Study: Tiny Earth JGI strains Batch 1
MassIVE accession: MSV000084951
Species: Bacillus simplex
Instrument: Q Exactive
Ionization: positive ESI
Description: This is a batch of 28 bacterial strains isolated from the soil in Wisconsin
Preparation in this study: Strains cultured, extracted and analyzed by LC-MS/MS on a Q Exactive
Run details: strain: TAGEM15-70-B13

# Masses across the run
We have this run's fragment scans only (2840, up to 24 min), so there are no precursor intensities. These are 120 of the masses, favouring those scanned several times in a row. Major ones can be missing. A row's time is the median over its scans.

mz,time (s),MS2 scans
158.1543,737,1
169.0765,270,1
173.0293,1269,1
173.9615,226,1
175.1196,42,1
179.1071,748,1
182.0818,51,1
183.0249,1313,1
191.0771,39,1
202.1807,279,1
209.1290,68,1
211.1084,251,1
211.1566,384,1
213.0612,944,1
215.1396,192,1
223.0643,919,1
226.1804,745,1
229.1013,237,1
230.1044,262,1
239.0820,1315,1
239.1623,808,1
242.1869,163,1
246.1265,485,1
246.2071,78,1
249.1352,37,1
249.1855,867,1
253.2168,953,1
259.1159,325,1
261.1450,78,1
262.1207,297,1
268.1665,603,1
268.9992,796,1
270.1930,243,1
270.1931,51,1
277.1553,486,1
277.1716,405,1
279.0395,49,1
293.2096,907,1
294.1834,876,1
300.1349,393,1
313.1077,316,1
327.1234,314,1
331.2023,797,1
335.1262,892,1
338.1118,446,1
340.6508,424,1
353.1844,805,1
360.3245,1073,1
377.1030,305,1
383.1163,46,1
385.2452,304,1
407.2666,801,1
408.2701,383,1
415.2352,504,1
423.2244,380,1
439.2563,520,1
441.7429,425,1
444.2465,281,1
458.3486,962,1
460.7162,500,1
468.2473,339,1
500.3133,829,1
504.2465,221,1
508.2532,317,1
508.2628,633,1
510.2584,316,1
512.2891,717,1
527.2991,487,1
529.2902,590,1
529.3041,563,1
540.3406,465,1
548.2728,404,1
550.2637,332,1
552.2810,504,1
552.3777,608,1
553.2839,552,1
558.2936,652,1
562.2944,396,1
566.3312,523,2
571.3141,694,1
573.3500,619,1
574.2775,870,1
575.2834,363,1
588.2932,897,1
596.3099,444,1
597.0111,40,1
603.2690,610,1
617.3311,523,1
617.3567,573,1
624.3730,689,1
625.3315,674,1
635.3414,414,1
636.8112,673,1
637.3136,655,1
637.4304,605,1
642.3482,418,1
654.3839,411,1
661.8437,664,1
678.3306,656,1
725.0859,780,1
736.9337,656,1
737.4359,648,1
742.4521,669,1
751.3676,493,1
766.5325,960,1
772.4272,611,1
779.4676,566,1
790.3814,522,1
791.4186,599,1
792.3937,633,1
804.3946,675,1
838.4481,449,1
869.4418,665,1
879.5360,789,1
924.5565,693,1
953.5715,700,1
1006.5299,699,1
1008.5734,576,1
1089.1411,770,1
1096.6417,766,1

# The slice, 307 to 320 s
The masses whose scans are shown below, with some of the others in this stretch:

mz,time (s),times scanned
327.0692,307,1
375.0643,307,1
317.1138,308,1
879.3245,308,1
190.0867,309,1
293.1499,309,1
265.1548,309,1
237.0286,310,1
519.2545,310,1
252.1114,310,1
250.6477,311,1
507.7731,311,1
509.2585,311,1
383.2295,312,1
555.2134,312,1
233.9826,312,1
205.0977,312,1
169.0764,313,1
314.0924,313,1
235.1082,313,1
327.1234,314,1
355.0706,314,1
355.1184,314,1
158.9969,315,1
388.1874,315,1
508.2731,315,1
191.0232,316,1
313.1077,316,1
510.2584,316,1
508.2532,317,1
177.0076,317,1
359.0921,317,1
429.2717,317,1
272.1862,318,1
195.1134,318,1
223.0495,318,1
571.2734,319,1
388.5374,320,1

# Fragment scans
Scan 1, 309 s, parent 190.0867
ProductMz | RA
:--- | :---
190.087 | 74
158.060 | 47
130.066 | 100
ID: Likely formula C11H11NO2 ([M+H]+, ion C11H12NO2+).

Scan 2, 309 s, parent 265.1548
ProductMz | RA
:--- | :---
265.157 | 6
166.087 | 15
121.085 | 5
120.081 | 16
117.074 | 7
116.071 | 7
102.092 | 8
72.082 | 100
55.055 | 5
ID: [M+H]+ of C14H20N2O3; probably Valylphenylalanine, CC(C)C(N)C(=O)NC(Cc1ccccc1)C(=O)O or a near isomer. Likely class: Carboxylic acids and derivatives.

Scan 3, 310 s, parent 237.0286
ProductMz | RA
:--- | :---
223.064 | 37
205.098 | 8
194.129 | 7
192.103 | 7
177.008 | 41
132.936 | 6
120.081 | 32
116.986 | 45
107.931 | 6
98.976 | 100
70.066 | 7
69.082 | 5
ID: Reads as calcium adduct ion (CaC7H12NO4Na+). A better scan would help confirm this.

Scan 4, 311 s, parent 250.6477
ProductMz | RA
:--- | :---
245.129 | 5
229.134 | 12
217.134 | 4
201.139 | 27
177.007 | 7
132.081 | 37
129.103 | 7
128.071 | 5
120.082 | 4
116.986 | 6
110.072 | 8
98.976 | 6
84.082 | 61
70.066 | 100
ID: Unassigned.

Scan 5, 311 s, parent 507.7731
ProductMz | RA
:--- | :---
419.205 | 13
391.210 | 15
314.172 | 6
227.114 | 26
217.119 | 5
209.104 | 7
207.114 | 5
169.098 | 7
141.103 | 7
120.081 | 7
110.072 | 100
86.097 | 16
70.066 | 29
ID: Small ions: 169.098 C8H13N2O2+, 141.103 C7H13N2O+, 120.081 C8H10N+, 110.072 C5H8N3+, 86.097 C5H12N+.

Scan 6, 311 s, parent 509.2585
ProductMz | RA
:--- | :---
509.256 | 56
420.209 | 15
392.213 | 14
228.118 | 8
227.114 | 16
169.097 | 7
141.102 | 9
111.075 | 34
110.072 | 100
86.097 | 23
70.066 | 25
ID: Small ions: 141.102 C7H13N2O+, 110.072 C5H8N3+, 86.097 C5H12N+.

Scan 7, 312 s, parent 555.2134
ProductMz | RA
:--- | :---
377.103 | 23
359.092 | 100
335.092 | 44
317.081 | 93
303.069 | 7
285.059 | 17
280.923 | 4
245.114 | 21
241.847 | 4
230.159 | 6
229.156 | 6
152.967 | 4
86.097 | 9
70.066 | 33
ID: Ranked ion formulas (unconfirmed): C24H35N4O9S+ 0.10.

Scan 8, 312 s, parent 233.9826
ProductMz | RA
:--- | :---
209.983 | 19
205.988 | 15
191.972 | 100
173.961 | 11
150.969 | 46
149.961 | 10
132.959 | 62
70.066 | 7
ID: Reads as inorganic or metal-containing ion.

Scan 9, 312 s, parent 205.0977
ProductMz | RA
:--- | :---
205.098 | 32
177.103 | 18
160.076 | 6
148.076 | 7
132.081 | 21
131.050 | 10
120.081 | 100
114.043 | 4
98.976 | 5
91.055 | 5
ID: Losses from the precursor: CO to 177.103. [M+H]+ of C11H12N2O2; a weak lead is O=C1CNC(=O)C(Cc2ccccc2)N1 or something close to it.

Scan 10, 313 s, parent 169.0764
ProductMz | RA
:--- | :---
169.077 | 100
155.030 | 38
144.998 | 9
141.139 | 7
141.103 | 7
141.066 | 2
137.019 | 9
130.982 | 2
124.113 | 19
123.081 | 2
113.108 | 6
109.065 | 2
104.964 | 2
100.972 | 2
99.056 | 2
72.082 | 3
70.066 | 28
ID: Best ion formula, uncertain: C11H9N2+. This spectrum alone may not be enough to confirm it.

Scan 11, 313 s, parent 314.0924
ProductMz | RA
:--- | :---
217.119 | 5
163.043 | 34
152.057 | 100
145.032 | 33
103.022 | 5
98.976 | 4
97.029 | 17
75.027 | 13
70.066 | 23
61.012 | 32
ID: [M+H]+ of C11H15N5O4S; best candidate, uncertain: CSCC1OC(n2cnc3c(=O)[nH]c(N)nc32)C(O)C1O. Likely class: 5'-deoxyribonucleosides.
Structure candidates for C11H15N5O4S [M+H]+, most likely first:
  CSCC1OC(n2cnc3c(=O)[nH]c(N)nc32)C(O)C1O 50%
  CSCC1OC(n2c(=O)[nH]c3c(N)ncnc32)C(O)C1O 4%
  other 46%

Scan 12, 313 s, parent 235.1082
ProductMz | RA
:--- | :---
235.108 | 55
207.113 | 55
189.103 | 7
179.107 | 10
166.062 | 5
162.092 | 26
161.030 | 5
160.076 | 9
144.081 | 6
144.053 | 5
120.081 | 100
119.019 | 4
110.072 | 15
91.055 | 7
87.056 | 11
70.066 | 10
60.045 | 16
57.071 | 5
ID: Losses from the precursor: CO to 207.113. [M+H]+ of C12H14N2O3; a weak lead is CYCLO(-PHE-SER), O=C1NC(Cc2ccccc2)C(=O)NC1CO or something close to it. Likely class: Carboxylic acids and derivatives.

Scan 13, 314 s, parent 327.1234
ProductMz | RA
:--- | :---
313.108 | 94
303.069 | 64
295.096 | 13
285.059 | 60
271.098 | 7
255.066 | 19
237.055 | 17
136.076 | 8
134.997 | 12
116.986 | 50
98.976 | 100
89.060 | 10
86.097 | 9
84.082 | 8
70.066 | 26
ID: Losses from the precursor: CH4O to 295.096. Small ions: 136.076 C8H10NO+, 89.060 C4H9O2+, 86.097 C5H12N+, 84.082 C5H10N+.

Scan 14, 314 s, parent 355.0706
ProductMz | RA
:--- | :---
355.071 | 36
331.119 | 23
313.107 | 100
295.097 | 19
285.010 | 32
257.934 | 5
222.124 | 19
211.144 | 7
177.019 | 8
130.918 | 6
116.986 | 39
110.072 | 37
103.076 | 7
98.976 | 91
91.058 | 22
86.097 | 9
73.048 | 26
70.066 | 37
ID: Reads as siloxane background ion. A better scan would help confirm this.

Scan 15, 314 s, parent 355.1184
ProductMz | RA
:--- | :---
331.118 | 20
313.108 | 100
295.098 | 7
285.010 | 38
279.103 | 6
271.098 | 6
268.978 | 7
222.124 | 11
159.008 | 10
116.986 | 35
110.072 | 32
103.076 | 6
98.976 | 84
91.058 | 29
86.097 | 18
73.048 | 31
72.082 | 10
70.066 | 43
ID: Losses from the precursor: C2H2O to 313.108. Best ion formula, uncertain: C13H19N6O4S+. This ion alone may not settle the call.

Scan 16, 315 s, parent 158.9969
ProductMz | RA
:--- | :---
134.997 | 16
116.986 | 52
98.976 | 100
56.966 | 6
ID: Reads as inorganic or metal-containing ion.

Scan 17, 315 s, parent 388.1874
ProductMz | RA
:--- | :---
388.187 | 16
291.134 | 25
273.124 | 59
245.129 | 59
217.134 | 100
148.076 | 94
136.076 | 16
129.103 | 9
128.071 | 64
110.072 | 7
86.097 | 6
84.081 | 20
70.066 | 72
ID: Best ion formula, uncertain: C20H26N3O5+.

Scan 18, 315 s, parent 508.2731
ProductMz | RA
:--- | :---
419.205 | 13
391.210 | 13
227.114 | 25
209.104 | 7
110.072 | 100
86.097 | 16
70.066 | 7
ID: Small ions: 110.072 C5H8N3+, 86.097 C5H12N+.

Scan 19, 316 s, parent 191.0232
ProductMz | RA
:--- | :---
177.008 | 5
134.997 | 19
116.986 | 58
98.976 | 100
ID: Reads as calcium adduct ion (CaC5H11O5+).

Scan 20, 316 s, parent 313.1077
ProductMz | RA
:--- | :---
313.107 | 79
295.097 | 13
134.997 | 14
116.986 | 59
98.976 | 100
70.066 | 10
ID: Losses from the precursor: H2O to 295.097. Small ions: 70.066 C4H8N+.

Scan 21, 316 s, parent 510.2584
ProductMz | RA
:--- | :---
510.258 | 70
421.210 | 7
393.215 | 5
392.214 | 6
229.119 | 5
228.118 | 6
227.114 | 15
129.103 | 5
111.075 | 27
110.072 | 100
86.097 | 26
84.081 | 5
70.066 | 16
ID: Small ions: 110.072 C5H8N3+, 86.097 C5H12N+, 84.081 C5H10N+.

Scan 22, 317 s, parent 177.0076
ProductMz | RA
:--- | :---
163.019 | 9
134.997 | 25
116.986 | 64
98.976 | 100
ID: Reads as calcium adduct ion (CaC4H9O5+).

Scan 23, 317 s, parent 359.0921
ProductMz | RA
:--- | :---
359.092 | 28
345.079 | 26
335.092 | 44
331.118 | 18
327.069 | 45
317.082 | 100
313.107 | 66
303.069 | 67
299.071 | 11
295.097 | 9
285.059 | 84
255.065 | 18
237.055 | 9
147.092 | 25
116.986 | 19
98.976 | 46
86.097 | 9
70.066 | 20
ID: Losses from the precursor: C2H2O to 317.082, C2H4O2 to 299.071. Small ions: 147.092 C9H11N2+, 86.097 C5H12N+.

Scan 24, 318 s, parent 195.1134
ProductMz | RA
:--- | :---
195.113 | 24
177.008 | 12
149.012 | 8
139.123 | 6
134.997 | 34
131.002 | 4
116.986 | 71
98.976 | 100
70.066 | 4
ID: Best ion formula, uncertain: C10H15N2O2+. Much of the strong signal is not assigned to this ion.

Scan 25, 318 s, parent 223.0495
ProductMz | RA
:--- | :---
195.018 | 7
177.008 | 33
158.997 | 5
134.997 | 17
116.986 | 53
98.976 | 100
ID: Reads as calcium adduct ion (CaC6H15O6+).

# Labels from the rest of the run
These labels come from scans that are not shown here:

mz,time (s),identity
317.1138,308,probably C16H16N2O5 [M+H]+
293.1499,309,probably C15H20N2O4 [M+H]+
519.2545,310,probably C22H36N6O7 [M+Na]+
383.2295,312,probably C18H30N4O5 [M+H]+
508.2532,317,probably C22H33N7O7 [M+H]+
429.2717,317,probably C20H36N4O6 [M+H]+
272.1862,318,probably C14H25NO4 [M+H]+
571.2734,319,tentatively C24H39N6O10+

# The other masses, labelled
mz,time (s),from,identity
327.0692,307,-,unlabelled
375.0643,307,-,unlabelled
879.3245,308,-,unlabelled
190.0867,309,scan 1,probably C11H11NO2 [M+H]+
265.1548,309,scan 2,"likely Valylphenylalanine or an isomer, C14H20N2O3 [M+H]+"
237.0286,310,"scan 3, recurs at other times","probably a calcium adduct ion (perhaps background, or a peak's tail)"
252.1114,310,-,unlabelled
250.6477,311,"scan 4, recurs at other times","unlabelled (perhaps background, or a peak's tail)"
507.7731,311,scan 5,unlabelled
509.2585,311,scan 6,unlabelled
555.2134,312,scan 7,unlabelled
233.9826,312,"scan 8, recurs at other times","probably an inorganic or metal-containing ion (perhaps background, or a peak's tail)"
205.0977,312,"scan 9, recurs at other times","tentatively O=C1CNC(=O)C(Cc2ccccc2)N1 or an isomer, C11H12N2O2 [M+H]+ (perhaps background, or a peak's tail)"
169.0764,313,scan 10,tentatively C11H9N2+
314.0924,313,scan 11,"tentatively CSCC1OC(n2cnc3c(=O)[nH]c(N)nc32)C(O)C1O, C11H15N5O4S [M+H]+"
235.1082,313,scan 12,"tentatively CYCLO(-PHE-SER) or an isomer, C12H14N2O3 [M+H]+"
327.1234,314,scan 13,unlabelled
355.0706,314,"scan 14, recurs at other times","probably a siloxane background ion (perhaps background, or a peak's tail)"
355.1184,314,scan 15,tentatively C13H19N6O4S+
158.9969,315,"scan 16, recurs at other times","probably an inorganic or metal-containing ion (perhaps background, or a peak's tail)"
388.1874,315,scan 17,tentatively C20H26N3O5+
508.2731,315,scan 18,unlabelled
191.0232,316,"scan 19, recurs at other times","probably a calcium adduct ion (perhaps background, or a peak's tail)"
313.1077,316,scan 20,unlabelled
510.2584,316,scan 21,unlabelled
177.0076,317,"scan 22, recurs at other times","probably a calcium adduct ion (perhaps background, or a peak's tail)"
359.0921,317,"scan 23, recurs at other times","unlabelled (perhaps background, or a peak's tail)"
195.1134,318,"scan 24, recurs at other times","tentatively C10H15N2O2+ (the spectrum may be mixed) (perhaps background, or a peak's tail)"
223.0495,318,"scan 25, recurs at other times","probably a calcium adduct ion (perhaps background, or a peak's tail)"
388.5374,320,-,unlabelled